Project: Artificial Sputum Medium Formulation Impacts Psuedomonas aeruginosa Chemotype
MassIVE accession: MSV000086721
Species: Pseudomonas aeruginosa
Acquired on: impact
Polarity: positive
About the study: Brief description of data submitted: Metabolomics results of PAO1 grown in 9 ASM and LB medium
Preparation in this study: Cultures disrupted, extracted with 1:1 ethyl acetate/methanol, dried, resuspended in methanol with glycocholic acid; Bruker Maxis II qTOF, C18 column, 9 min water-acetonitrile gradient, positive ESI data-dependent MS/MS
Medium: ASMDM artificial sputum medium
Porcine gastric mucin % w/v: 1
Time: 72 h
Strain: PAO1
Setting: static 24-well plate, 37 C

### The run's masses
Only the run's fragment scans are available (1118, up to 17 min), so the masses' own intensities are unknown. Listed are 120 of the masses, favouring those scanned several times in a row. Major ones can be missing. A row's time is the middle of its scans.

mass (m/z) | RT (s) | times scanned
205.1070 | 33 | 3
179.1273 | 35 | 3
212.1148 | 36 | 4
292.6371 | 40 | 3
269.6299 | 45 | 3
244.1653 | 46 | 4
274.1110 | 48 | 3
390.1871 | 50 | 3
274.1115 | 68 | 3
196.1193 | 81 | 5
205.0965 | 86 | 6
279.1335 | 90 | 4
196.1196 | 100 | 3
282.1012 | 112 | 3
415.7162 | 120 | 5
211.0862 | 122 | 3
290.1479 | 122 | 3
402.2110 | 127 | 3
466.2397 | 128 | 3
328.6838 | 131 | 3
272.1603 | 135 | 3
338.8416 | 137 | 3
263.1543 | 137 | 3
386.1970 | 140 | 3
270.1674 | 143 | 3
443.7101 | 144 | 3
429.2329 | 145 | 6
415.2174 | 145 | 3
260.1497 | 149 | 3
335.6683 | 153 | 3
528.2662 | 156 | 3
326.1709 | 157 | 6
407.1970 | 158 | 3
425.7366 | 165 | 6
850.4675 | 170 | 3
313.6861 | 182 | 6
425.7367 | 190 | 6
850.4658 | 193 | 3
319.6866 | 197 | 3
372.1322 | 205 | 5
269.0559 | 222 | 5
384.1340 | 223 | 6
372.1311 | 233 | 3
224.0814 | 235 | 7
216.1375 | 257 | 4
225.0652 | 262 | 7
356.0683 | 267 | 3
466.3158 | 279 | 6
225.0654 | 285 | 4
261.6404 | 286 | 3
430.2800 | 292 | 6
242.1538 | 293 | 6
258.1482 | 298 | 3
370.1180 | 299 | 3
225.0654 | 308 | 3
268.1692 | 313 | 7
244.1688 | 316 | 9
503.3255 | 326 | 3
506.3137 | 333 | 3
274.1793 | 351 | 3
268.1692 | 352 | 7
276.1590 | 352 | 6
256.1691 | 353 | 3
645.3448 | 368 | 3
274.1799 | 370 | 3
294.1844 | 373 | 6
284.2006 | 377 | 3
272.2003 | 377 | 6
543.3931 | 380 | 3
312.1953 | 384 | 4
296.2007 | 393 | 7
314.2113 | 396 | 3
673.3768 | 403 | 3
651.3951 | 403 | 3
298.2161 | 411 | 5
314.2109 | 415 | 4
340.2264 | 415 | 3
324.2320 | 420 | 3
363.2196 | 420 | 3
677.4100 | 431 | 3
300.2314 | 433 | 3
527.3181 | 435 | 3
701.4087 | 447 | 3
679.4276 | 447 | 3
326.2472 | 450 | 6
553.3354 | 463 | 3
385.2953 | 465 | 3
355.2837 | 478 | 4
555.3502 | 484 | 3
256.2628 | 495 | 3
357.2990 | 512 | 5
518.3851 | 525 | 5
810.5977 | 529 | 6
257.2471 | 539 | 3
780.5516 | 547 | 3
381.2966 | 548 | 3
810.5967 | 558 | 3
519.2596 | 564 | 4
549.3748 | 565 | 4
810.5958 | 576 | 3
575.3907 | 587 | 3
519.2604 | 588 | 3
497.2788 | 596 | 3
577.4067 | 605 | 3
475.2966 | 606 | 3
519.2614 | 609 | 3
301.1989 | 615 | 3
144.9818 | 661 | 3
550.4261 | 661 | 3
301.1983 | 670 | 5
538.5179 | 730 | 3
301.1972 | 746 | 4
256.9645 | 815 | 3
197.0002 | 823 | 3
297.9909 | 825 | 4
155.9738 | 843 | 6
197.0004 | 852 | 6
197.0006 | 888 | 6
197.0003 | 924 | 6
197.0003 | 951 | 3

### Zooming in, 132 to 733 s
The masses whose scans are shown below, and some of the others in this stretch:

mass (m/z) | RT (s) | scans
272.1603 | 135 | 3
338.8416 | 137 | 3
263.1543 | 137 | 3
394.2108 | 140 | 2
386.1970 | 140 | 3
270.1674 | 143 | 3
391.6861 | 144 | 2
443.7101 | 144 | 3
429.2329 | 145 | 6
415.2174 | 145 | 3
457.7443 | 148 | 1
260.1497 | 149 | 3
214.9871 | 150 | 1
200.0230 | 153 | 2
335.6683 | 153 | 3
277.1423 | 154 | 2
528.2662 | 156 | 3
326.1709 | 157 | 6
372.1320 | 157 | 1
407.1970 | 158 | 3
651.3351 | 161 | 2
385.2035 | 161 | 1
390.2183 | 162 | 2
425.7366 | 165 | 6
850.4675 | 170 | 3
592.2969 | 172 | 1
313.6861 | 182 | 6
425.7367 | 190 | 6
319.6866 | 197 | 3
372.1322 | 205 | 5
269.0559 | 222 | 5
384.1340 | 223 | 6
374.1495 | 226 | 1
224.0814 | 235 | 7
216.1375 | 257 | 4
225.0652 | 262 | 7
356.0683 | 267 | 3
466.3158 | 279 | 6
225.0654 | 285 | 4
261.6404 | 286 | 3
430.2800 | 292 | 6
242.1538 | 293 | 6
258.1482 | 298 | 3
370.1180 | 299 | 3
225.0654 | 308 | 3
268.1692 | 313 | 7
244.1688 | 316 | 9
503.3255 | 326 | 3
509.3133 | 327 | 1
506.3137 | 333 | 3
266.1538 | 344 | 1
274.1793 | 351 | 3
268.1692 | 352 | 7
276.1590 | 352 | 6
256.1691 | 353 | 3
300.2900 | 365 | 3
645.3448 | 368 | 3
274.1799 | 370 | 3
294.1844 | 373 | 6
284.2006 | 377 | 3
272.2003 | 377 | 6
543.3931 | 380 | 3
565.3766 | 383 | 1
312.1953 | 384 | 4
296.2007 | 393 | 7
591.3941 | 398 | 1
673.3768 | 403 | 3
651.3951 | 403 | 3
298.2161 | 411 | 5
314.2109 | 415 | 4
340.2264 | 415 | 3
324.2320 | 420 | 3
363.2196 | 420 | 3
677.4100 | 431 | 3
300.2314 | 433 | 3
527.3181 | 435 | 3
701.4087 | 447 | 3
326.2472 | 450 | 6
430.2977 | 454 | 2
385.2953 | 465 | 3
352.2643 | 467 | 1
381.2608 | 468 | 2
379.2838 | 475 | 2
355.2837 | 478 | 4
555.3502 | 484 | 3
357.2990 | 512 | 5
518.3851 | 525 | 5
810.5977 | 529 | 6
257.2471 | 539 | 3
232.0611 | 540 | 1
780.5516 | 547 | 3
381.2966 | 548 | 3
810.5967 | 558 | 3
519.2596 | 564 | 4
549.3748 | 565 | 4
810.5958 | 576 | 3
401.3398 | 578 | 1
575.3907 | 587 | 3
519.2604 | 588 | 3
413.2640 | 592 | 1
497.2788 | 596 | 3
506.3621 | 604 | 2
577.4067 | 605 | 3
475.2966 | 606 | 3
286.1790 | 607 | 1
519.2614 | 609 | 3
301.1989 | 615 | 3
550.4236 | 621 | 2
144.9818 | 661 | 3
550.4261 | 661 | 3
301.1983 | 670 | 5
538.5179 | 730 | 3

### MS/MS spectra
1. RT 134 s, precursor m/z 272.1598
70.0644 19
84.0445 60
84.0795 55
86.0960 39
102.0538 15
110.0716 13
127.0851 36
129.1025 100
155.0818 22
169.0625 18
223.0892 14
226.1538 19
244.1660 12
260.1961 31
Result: Ion formula probably C12H22N3O4+.
Peak assignments:
  70.0644 = C4H8N+
  84.0445 = C4H6NO+
  84.0795 = C5H10N+
  86.0960 = C5H12N+
  102.0538 = C4H8NO2+
  110.0716 = C5H8N3+
  127.0851 = C6H11N2O+
  129.1025 = C6H13N2O+
  155.0818 = C7H11N2O2+
  226.1538 = C11H20N3O2+ (CH2O2 lost)
  244.1660 = C11H22N3O3+ (CO lost)

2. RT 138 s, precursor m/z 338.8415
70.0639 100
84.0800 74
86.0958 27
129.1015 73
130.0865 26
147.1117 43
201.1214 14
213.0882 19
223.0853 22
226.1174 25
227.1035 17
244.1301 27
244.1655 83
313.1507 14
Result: By mass alone: 86.0958 C5H12N+, 84.0800 C5H10N+, 70.0639 C4H8N+. Often a marker: 86.0958 (leucine or isoleucine immonium), 84.0800 (lysine or pipecolate immonium), 70.0639 (proline immonium); isomers are possible. No confident formula. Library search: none.

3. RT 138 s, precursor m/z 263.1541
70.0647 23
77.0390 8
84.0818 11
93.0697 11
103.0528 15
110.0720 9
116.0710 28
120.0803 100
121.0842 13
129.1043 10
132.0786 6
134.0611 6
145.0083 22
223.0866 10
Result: Ion formula probably C18H19N2+.
Peak assignments:
  70.0647 = C4H8N+
  77.0390 = C6H5+
  84.0818 = C5H10N+
  93.0697 = C7H9+
  103.0528 = C8H7+
  120.0803 = C8H10N+

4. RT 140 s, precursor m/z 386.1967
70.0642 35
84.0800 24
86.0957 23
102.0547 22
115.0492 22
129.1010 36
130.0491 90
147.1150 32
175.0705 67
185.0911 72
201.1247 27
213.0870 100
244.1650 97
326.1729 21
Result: By mass alone: 115.0492 C4H7N2O2+, 102.0547 C4H8NO2+, 86.0957 C5H12N+, 84.0800 C5H10N+, 70.0642 C4H8N+. Often a marker: 86.0957 (leucine or isoleucine immonium), 84.0800 (lysine or pipecolate immonium), 70.0642 (proline immonium); isomers are possible. No confident formula. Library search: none.

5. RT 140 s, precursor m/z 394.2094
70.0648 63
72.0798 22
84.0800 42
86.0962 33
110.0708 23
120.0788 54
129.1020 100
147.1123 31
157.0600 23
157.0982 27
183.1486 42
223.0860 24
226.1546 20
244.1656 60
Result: By mass alone: 157.0600 C6H9N2O3+, 86.0962 C5H12N+, 84.0800 C5H10N+, 72.0798 C4H10N+, 70.0648 C4H8N+. Often a marker: 86.0962 (leucine or isoleucine immonium), 84.0800 (lysine or pipecolate immonium), 70.0648 (proline immonium); isomers are possible. No confident formula. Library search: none.

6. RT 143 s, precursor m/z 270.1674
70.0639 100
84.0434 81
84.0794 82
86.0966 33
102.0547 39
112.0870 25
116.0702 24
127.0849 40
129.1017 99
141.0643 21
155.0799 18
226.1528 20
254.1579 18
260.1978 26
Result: By mass alone: 116.0702 C5H10NO2+, 102.0547 C4H8NO2+, 86.0966 C5H12N+, 84.0794 C5H10N+, 70.0639 C4H8N+. Often a marker: 86.0966 (leucine or isoleucine immonium), 84.0794 (lysine or pipecolate immonium), 70.0639 (proline immonium); isomers are possible. No confident formula. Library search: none.

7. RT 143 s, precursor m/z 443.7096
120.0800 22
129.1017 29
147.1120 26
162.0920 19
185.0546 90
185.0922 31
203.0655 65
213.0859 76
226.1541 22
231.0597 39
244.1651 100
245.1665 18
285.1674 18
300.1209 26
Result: By mass alone: 147.1120 C6H15N2O2+. No confident formula. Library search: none.

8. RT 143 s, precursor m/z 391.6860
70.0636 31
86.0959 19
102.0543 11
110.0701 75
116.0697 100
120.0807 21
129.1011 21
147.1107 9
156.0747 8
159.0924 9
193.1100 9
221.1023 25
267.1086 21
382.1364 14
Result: By mass alone: 120.0807 C8H10N+, 116.0697 C5H10NO2+, 102.0543 C4H8NO2+, 86.0959 C5H12N+. Often a marker: 120.0807 (phenylalanine immonium), 86.0959 (leucine or isoleucine immonium); isomers are possible. No confident formula. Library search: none.

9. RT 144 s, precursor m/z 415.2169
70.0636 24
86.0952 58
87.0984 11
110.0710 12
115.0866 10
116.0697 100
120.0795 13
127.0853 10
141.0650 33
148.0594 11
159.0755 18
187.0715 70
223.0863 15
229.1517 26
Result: Ion formula probably C18H31N4O7+.
Peak assignments:
  86.0952 = C5H12N+
  110.0710 = C5H8N3+
  115.0866 = C5H11N2O+
  116.0697 = C5H10NO2+
  120.0795 = C8H10N+
  127.0853 = C6H11N2O+
  141.0650 = C6H9N2O2+
  148.0594 = C5H10NO4+
  159.0755 = C6H11N2O3+
  187.0715 = C7H11N2O4+
  223.0863 = C14H11N2O+

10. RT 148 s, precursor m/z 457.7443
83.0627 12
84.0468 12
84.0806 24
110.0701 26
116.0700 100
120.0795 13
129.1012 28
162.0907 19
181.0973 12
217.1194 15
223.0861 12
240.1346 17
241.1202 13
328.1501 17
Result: By mass alone: 116.0700 C5H10NO2+, 84.0806 C5H10N+. Often a marker: 84.0806 (lysine or pipecolate immonium); isomers are possible. No confident formula. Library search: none.

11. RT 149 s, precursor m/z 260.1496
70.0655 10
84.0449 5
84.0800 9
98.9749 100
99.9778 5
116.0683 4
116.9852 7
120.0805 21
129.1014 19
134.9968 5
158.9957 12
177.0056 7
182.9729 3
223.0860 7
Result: By mass alone: 84.0800 C5H10N+, 70.0655 C4H8N+. No confident formula. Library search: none.

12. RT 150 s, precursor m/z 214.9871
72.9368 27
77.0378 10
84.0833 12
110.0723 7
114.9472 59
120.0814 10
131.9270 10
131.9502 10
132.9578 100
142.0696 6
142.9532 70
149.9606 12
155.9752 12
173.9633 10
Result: Likely inorganic or metal-containing ion.

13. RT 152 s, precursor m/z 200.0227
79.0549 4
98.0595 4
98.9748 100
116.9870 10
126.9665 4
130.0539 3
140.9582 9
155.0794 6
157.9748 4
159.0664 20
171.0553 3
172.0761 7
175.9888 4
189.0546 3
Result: Likely inorganic or metal-containing ion.

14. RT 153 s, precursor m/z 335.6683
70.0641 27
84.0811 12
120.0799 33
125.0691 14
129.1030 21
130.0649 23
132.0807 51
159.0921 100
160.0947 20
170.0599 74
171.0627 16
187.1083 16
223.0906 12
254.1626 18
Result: By mass alone: 132.0807 C9H10N+, 130.0649 C9H8N+, 129.1030 C6H13N2O+, 84.0811 C5H10N+, 70.0641 C4H8N+. Often a marker: 130.0649 (indole methylene), 70.0641 (proline immonium); isomers are possible. No confident formula. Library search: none.

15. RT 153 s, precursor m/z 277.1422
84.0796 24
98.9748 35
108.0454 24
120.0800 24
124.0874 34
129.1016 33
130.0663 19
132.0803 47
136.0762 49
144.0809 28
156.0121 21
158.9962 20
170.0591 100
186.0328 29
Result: By mass alone: 144.0809 C10H10N+, 132.0803 C9H10N+, 84.0796 C5H10N+. Often a marker: 84.0796 (lysine or pipecolate immonium); isomers are possible. No confident formula. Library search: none.

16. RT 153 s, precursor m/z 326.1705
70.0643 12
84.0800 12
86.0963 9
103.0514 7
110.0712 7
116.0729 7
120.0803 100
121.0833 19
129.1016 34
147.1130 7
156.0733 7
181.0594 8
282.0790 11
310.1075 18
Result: By mass alone: 120.0803 C8H10N+, 86.0963 C5H12N+, 84.0800 C5H10N+, 70.0643 C4H8N+. Often a marker: 120.0803 (phenylalanine immonium); isomers are possible. Candidate ion formulas, none certain: C15H24N3O5+, score 0.21. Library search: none.

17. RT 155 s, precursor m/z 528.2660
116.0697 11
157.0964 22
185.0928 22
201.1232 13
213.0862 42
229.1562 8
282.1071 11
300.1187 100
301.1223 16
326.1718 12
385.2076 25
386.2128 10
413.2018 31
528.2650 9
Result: Likely formula C23H37N5O9 ([M+H]+, ion C23H38N5O9+).
Peak assignments:
  116.0697 = C5H10NO2+
  157.0964 = C7H13N2O2+
  185.0928 = C8H13N2O3+
  201.1232 = C9H17N2O3+
  213.0862 = C9H13N2O4+
  282.1071 = C12H16N3O5+
  300.1187 = C12H18N3O6+
  385.2076 = C17H29N4O6+
  413.2018 = C18H29N4O7+
  528.2650 = C23H38N5O9+ (precursor)

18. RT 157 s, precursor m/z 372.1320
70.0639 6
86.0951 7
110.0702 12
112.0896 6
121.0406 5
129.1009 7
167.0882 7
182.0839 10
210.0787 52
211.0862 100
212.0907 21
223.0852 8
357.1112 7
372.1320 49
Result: Losses from the precursor: C6H10O5 to 210.0787. By mass alone: 86.0951 C5H12N+, 70.0639 C4H8N+. No confident formula. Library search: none.

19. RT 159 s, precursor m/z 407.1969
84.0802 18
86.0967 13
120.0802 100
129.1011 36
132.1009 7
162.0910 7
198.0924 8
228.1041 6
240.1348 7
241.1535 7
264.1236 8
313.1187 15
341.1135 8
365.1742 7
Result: By mass alone: 120.0802 C8H10N+, 86.0967 C5H12N+, 84.0802 C5H10N+. Often a marker: 120.0802 (phenylalanine immonium), 84.0802 (lysine or pipecolate immonium); isomers are possible. Candidate ion formulas, none certain: C21H28FN2O5+, score 0.42; C24H27N2O4+, score 0.40. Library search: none.

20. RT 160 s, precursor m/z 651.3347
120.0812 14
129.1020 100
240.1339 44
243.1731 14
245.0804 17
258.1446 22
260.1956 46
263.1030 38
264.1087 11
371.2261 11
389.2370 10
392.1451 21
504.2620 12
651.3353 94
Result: Likely formula C30H46N6O10 ([M+H]+, ion C30H47N6O10+).
Peak assignments:
  120.0812 = C8H10N+
  129.1020 = C6H13N2O+
  240.1339 = C11H18N3O3+
  243.1731 = C17H23O+
  258.1446 = C11H20N3O4+
  260.1956 = C12H26N3O3+
  392.1451 = C18H22N3O7+

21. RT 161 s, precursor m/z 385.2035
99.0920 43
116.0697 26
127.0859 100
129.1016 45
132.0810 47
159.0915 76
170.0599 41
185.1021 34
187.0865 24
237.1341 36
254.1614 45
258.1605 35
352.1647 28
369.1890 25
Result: By mass alone: 132.0810 C9H10N+, 116.0697 C5H10NO2+, 99.0920 C5H11N2+. No confident formula. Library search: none.

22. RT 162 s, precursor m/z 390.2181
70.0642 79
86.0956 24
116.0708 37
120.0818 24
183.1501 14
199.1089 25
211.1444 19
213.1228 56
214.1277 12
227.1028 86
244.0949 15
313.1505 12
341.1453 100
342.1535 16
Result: By mass alone: 116.0708 C5H10NO2+, 86.0956 C5H12N+, 70.0642 C4H8N+. Often a marker: 86.0956 (leucine or isoleucine immonium), 70.0642 (proline immonium); isomers are possible. No confident formula. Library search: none.

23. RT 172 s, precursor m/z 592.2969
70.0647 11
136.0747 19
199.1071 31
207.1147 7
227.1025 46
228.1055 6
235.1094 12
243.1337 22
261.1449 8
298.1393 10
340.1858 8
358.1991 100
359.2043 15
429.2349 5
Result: Likely formula C28H41N5O9 ([M+H]+, ion C28H42N5O9+).
Peak assignments:
  70.0647 = C4H8N+
  136.0747 = C8H10NO+
  199.1071 = C9H15N2O3+
  207.1147 = C16H15+
  227.1025 = C10H15N2O4+
  243.1337 = C11H19N2O4+
  261.1449 = C11H21N2O5+
  298.1393 = C13H20N3O5+
  340.1858 = C16H26N3O5+
Possible structures for C28H41N5O9 [M+H]+ (probability):
  CCC(C)C(NC(=O)C(CCC(=O)O)NC(=O)C1CCCN1C(=O)C(C)NC(=O)C(N)Cc1ccc(O)cc1)C(=O)O (0.17)
  CC(C)CC(NC(=O)C(CCC(=O)O)NC(=O)C1CCCN1C(=O)C(C)NC(=O)C(N)Cc1ccc(O)cc1)C(=O)O (in silico) (0.09)
  none of these (0.74)

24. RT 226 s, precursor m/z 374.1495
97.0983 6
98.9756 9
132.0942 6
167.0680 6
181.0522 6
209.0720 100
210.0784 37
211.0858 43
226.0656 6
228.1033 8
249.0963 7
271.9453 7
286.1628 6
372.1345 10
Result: Candidate ion formulas, none certain: C19H21FN3O4+, score 0.19. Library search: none.

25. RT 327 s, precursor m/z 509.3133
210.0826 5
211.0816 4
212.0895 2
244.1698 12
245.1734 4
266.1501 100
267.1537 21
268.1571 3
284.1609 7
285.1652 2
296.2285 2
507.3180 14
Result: Composition C32H42N2NaO2+; not identified further.
Peak assignments:
  244.1698 = C16H22NO+
  266.1501 = C16H21NNaO+
  284.1609 = C16H23NNaO2+

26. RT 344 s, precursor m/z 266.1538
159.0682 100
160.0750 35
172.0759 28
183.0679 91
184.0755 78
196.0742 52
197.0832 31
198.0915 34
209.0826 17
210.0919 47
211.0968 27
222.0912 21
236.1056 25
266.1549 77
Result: C18H20NO+ fits the precursor's mass; [M+H]+ of C18H19NO. Structure not assigned.
Peak assignments:
  160.0750 = C10H10NO+
  172.0759 = C11H10NO+ (C7H10 lost)
  184.0755 = C12H10NO+ (C6H10 lost)
  196.0742 = C13H10NO+ (C5H10 lost)
  198.0915 = C13H12NO+ (C5H8 lost)
  210.0919 = C14H12NO+ (C4H8 lost)
  222.0912 = C15H12NO+ (C3H8 lost)
  236.1056 = C16H14NO+ (C2H6 lost)
  266.1549 = C18H20NO+ (precursor)

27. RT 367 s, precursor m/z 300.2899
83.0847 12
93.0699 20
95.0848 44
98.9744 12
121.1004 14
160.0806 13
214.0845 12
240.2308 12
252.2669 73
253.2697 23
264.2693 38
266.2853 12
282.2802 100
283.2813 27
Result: Composition C18H38NO2+; not identified further.
Peak assignments:
  83.0847 = C6H11+
  93.0699 = C7H9+
  95.0848 = C7H11+
  121.1004 = C9H13+
  240.2308 = C15H30NO+ (C3H8O lost)
  252.2669 = C17H34N+ (CH4O2 lost)
  264.2693 = C18H34N+ (2 H2O lost)
  282.2802 = C18H36NO+ (H2O lost)

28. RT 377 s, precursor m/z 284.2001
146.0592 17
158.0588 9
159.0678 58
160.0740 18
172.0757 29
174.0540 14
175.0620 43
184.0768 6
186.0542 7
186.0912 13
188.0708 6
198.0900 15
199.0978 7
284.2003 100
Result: Composition C19H26NO+; not identified further.
Peak assignments:
  146.0592 = C9H8NO+
  158.0588 = C10H8NO+
  172.0757 = C11H10NO+
  184.0768 = C12H10NO+
  186.0912 = C12H12NO+ (C7H14 lost)
  198.0900 = C13H12NO+ (C6H14 lost)
  284.2003 = C19H26NO+ (precursor)
Possible structures for C19H25NO [M+H]+ (probability):
  CCCCCCCCC=Cc1cc(=O)c2ccccc2[nH]1 (in silico) (0.16)
  none of these (0.84)

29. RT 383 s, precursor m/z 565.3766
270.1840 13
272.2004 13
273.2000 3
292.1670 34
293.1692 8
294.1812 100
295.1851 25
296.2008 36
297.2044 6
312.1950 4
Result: Ion formula probably C36H50N2NaO2+.
Peak assignments:
  272.2004 = C18H26NO+
  294.1812 = C18H25NNaO+
  296.2008 = C20H26NO+

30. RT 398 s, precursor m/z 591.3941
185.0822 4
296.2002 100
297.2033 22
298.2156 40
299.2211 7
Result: Ion formula probably C40H51N2O2+. Another ion of the same compound would help confirm this.
Peak assignments:
  296.2002 = C20H26NO+
  298.2156 = C20H28NO+

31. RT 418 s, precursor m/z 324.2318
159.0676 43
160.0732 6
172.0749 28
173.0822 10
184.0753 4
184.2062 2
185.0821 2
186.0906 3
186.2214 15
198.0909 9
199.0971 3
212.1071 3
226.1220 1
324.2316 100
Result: Ion formula probably C22H30NO+.
Peak assignments:
  172.0749 = C11H10NO+
  184.0753 = C12H10NO+
  186.0906 = C12H12NO+
  198.0909 = C13H12NO+
  212.1071 = C14H14NO+
  324.2316 = C22H30NO+ (precursor)

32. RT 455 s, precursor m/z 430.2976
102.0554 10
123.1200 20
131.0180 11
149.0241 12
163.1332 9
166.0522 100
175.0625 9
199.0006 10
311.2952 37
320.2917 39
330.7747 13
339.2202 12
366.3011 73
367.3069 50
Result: Likely formula C23H43NO4S ([M+H]+, ion C23H44NO4S+). Likely class: Carboxylic acids and derivatives.
Peak assignments:
  102.0554 = C4H8NO2+
  149.0241 = C8H5O3+
  163.1332 = C8H19O3+
  166.0522 = C5H12NO3S+
  311.2952 = C20H39O2+
  320.2917 = C21H38NO+
  366.3011 = C22H40NO3+ (CH4OS lost)

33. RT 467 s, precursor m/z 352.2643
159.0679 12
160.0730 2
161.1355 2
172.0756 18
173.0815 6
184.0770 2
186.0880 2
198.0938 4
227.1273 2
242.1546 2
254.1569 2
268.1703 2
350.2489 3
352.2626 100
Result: Ion formula probably C24H34NO+. A better scan would help confirm this.
Peak assignments:
  172.0756 = C11H10NO+
  242.1546 = C16H20NO+
  268.1703 = C18H22NO+ (C6H12 lost)
  352.2626 = C24H34NO+ (precursor)
Possible structures for C24H33NO [M+H]+ (probability):
  2-pentadeca-6,9-dienyl-1H-quinolin-4-one, CCCCCC=CCC=CCCCCCc1cc(=O)c2ccccc2[nH]1 (0.29)
  2-[(E)-dodec-1-enyl]-1-prop-2-enylquinolin-4-one, C=CCn1c(C=CCCCCCCCCCC)cc(=O)c2ccccc21 (0.06)
  1-methyl-2-[(5Z,8Z)-tetradeca-5,8-dienyl]quinolin-4-one, CCCCCC=CCC=CCCCCc1cc(=O)c2ccccc2n1C (0.05)
  1-methyl-2-[(1E,3E)-tetradeca-1,3-dienyl]quinolin-4-one, CCCCCCCCCCC=CC=Cc1cc(=O)c2ccccc2n1C (0.04)
  none of these (0.56)

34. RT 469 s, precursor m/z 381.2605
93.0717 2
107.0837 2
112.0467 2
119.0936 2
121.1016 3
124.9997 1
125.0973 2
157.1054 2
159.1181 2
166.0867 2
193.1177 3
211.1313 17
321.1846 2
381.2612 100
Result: Ion formula probably C20H38NaO5+. A better scan would help confirm this.
Peak assignments:
  121.1016 = C9H13+
  381.2612 = C20H38NaO5+ (precursor)

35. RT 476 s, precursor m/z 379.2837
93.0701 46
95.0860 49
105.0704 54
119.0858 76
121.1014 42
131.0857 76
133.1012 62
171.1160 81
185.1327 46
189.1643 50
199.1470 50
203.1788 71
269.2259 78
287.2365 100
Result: Probably MG 20:4, C23H38O4, as [M+H]+.
Peak assignments:
  93.0701 = C7H9+
  95.0860 = C7H11+
  105.0704 = C8H9+
  119.0858 = C9H11+
  121.1014 = C9H13+
  131.0857 = C10H11+
  133.1012 = C10H13+
  171.1160 = C13H15+
  185.1327 = C14H17+
  189.1643 = C14H21+
  199.1470 = C15H19+
  203.1788 = C15H23+
  269.2259 = C20H29+
  287.2365 = C20H31O+ (C3H8O3 lost)

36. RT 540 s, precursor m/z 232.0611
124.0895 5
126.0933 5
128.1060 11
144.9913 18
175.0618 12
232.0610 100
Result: Tentatively 3[N-Morpholino]propane sulfonic acid, O=S(=O)(O)CCCN1CCOCC1 (C7H15NO4S, [M+Na]+).
Peak assignments:
  128.1060 = C7H14NO+
  144.9913 = C3H6NaO3S+ (C4H9NO lost)
  232.0610 = C7H15NNaO4S+ (precursor)
Possible structures for C7H15NO4S [M+Na]+ (probability):
  3[N-Morpholino]propane sulfonic acid, O=S(=O)(O)CCCN1CCOCC1 (0.68)
  none of these (0.32)

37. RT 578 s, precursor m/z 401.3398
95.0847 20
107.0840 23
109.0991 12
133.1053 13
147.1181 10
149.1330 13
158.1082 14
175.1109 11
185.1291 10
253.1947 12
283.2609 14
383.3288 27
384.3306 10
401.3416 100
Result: Composition C27H45O2+; not identified further.
Peak assignments:
  95.0847 = C7H11+
  107.0840 = C8H11+
  149.1330 = C11H17+
  175.1109 = C12H15O+
  283.2609 = C18H35O2+
  383.3288 = C27H43O+ (H2O lost)
  401.3416 = C27H45O2+ (precursor)
Possible structures for C27H44O2 [M+H]+ (probability):
  alfacalcidol, C=C1C(=CC=C2CCCC3(C)C2CCC3C(C)CCCC(C)C)CC(O)CC1O (0.27)
  cholesta-5,7-dien-3beta,25-diol, CC(CCCC(C)(C)O)C1CCC2C3=CC=C4CC(O)CCC4(C)C3CCC21C (0.04)
  25-epoxycholesterol, CC(CCC1OC1(C)C)C1CCC2C3CC=C4CC(O)CCC4(C)C3CCC12C (0.03)
  none of these (0.66)

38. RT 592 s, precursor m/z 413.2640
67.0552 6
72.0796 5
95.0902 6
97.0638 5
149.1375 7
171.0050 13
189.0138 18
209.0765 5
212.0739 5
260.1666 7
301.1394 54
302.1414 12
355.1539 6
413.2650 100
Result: [M+Na]+ of C24H38O4; a weak lead is Diisooctyl phthalate, CC(C)CCCCCOC(=O)c1ccccc1C(=O)OCCCCCC(C)C or something close to it.
Peak assignments:
  67.0552 = C5H7+
  97.0638 = C6H9O+
  189.0138 = C8H6NaO4+
  209.0765 = C9H14NaO4+
  301.1394 = C16H22NaO4+
  413.2650 = C24H38NaO4+ (precursor)
Possible structures for C24H38O4 [M+Na]+ (probability):
  Diisooctyl phthalate, CC(C)CCCCCOC(=O)c1ccccc1C(=O)OCCCCCC(C)C (0.38)
  Dioctyl Phthalate, CCCCCCCCOC(=O)c1ccccc1C(=O)OCCCCCCCC (0.20)
  2-O-(2-ethylhexyl) 1-O-octyl benzene-1,2-dicarboxylate, CCCCCCCCOC(=O)c1ccccc1C(=O)OCC(CC)CCCC (0.05)
  CCCCCCC(C)OC(=O)c1ccccc1C(=O)OC(C)CCCCCC (0.04)
  none of these (0.33)

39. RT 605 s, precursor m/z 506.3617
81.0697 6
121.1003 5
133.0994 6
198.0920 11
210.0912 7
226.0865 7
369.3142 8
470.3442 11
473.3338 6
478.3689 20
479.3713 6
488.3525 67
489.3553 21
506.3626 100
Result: Level 4: C33H48NO3+.
Peak assignments:
  81.0697 = C6H9+
  121.1003 = C9H13+
  198.0920 = C13H12NO+
  210.0912 = C14H12NO+
  226.0865 = C14H12NO2+
  369.3142 = C26H41O+
  470.3442 = C33H44NO+ (2 H2O lost)
  478.3689 = C32H48NO2+ (CO lost)
  488.3525 = C33H46NO2+ (H2O lost)
  506.3626 = C33H48NO3+ (precursor)

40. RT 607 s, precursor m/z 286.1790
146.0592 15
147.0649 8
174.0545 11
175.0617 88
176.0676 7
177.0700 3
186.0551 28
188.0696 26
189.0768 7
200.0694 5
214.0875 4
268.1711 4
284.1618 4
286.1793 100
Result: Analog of 2-heptyl-3-hydroxy-4(1H)-Quinolone (CCCCCCCc1[nH]c2ccccc2c(=O)c1O); mass difference +26.0157, +C2H2. Likely C18H23NO2, observed as [M+H]+. The link is tentative.
Peak assignments:
  146.0592 = C9H8NO+
  174.0545 = C10H8NO2+
  188.0696 = C11H10NO2+ (C7H14 lost)
  200.0694 = C12H10NO2+ (C6H14 lost)
  286.1793 = C18H24NO2+ (precursor)

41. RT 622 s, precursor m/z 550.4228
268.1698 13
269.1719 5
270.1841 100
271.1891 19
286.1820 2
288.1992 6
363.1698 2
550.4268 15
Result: Ion formula probably C36H56NO3+.
Peak assignments:
  268.1698 = C18H22NO+
  270.1841 = C18H24NO+
  550.4268 = C36H56NO3+ (precursor)
Possible structures for C36H55NO3 [M+H]+ (probability):
  CCCCCC=CCC=CCCCCCCCC(=O)OCCCCCCCCCc1cc(=O)c2ccccc2[nH]1 (in silico) (0.11)
  none of these (0.89)

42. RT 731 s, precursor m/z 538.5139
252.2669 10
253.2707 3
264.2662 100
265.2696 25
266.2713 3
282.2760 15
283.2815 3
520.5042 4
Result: Probably Cer 34:1;O2, C34H67NO3, as [M+H]+. A better scan would help confirm this.
Peak assignments:
  252.2669 = C17H34N+
  264.2662 = C18H34N+

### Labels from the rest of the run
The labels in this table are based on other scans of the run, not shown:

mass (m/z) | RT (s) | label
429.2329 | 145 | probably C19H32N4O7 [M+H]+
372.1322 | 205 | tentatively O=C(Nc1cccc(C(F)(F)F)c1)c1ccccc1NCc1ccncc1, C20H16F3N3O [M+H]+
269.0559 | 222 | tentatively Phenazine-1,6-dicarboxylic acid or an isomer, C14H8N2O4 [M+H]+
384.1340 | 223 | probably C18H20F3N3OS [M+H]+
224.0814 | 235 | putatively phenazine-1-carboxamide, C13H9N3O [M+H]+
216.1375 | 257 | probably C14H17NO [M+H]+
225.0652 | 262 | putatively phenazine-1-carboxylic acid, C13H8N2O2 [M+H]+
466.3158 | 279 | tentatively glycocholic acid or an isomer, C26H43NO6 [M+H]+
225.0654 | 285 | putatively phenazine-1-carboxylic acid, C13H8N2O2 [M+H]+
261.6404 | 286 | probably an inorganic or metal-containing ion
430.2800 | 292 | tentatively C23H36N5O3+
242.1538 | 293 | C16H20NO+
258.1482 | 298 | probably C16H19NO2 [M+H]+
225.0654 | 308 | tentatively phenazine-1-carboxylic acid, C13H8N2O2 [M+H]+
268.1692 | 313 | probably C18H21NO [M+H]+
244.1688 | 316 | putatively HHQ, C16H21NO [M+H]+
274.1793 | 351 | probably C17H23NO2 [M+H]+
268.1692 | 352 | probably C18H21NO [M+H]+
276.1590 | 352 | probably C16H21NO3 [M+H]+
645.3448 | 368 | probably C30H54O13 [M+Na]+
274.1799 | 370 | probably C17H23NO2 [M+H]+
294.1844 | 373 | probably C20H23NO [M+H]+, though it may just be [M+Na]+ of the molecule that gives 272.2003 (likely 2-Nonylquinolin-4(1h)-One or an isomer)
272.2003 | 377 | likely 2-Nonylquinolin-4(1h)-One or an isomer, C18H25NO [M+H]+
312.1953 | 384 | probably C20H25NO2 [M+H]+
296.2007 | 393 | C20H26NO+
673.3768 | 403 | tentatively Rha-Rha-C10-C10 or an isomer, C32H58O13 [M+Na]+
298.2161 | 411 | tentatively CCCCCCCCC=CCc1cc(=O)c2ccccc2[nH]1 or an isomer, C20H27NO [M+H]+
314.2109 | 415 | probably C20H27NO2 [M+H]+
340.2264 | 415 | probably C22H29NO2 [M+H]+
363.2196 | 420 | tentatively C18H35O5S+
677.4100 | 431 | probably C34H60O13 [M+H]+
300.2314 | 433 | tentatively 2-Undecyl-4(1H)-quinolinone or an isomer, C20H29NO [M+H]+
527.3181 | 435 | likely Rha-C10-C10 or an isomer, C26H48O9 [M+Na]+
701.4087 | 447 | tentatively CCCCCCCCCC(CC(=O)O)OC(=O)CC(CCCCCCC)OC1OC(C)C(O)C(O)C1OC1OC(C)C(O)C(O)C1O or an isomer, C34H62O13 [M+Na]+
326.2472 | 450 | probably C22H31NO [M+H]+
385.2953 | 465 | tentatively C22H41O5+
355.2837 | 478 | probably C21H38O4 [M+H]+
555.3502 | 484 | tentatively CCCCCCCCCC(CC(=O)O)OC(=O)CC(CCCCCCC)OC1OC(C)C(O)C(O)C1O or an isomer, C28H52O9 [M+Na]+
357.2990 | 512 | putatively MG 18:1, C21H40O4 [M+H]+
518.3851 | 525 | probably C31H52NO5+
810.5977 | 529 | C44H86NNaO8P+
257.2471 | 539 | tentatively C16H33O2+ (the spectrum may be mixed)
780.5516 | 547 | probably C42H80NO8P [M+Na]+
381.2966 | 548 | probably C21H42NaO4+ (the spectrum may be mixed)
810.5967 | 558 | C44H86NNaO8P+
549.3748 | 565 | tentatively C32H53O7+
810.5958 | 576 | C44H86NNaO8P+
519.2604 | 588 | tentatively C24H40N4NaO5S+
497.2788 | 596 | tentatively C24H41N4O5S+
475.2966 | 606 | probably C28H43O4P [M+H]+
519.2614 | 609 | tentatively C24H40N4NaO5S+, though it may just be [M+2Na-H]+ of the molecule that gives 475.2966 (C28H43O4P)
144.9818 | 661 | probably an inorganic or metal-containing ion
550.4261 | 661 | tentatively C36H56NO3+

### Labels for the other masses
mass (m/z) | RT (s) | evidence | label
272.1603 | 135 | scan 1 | tentatively C12H22N3O4+
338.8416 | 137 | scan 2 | unknown
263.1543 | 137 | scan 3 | tentatively C18H19N2+
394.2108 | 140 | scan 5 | unknown
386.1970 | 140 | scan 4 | unknown
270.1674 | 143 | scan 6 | unknown
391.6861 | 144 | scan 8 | unknown
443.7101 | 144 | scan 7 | unknown
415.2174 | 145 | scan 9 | tentatively C18H31N4O7+
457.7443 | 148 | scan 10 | unknown
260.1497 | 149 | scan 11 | unknown
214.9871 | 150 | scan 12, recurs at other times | probably an inorganic or metal-containing ion (perhaps background, or a peak's tail)
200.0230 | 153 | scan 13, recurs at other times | probably an inorganic or metal-containing ion (perhaps background, or a peak's tail)
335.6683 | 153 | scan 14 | unknown
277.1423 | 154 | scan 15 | unknown
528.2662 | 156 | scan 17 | probably C23H37N5O9 [M+H]+
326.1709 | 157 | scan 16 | unknown
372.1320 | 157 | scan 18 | unknown
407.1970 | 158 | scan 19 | unknown
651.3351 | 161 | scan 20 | probably C30H46N6O10 [M+H]+
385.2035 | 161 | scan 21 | unknown
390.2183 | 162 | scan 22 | unknown
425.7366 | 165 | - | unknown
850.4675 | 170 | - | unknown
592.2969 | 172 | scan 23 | probably C28H41N5O9 [M+H]+
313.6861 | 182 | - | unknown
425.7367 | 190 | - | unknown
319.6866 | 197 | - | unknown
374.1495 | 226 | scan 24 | unknown
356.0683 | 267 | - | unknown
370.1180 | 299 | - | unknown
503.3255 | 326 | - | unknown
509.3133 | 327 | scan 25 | C32H42N2NaO2+
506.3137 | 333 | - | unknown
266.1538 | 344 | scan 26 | probably C18H19NO [M+H]+
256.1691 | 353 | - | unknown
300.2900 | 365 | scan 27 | C18H38NO2+
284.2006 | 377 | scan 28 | C19H26NO+
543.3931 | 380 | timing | probably [2M+H]+ of the molecule that gives 272.2003 (likely 2-Nonylquinolin-4(1h)-One or an isomer)
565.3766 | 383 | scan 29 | tentatively C36H50N2NaO2+
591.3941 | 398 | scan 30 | tentatively C40H51N2O2+
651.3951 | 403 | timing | probably [M+H]+ of the molecule that gives 673.3768 (tentatively Rha-Rha-C10-C10 or an isomer)
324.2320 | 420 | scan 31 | tentatively C22H30NO+
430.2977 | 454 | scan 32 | probably C23H43NO4S [M+H]+
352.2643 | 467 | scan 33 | tentatively C24H34NO+
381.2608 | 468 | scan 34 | tentatively C20H38NaO5+
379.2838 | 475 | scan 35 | likely MG 20:4, C23H38O4 [M+H]+
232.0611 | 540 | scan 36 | tentatively 3[N-Morpholino]propane sulfonic acid, C7H15NO4S [M+Na]+, usually a lab contaminant
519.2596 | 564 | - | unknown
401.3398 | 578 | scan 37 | C27H45O2+
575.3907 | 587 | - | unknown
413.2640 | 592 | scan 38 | tentatively Diisooctyl phthalate or an isomer, C24H38O4 [M+Na]+, usually a lab contaminant
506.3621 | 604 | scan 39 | C33H48NO3+
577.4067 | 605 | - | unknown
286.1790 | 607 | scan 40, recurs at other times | probably C18H23NO2 [M+H]+ (perhaps background, or a peak's tail)
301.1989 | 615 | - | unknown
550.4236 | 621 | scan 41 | tentatively C36H56NO3+
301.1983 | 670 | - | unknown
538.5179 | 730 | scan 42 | likely Cer 34:1;O2, C34H67NO3 [M+H]+

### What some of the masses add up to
- At 377 s, 2 masses probably come from one molecule, likely 2-Nonylquinolin-4(1h)-One or an isomer (C18H25NO): 272.2003 [M+H]+ and 543.3931 [2M+H]+.
- At 403 s, 2 masses probably come from one molecule, tentatively Rha-Rha-C10-C10 or an isomer (C32H58O13): 673.3768 [M+Na]+ and 651.3951 [M+H]+.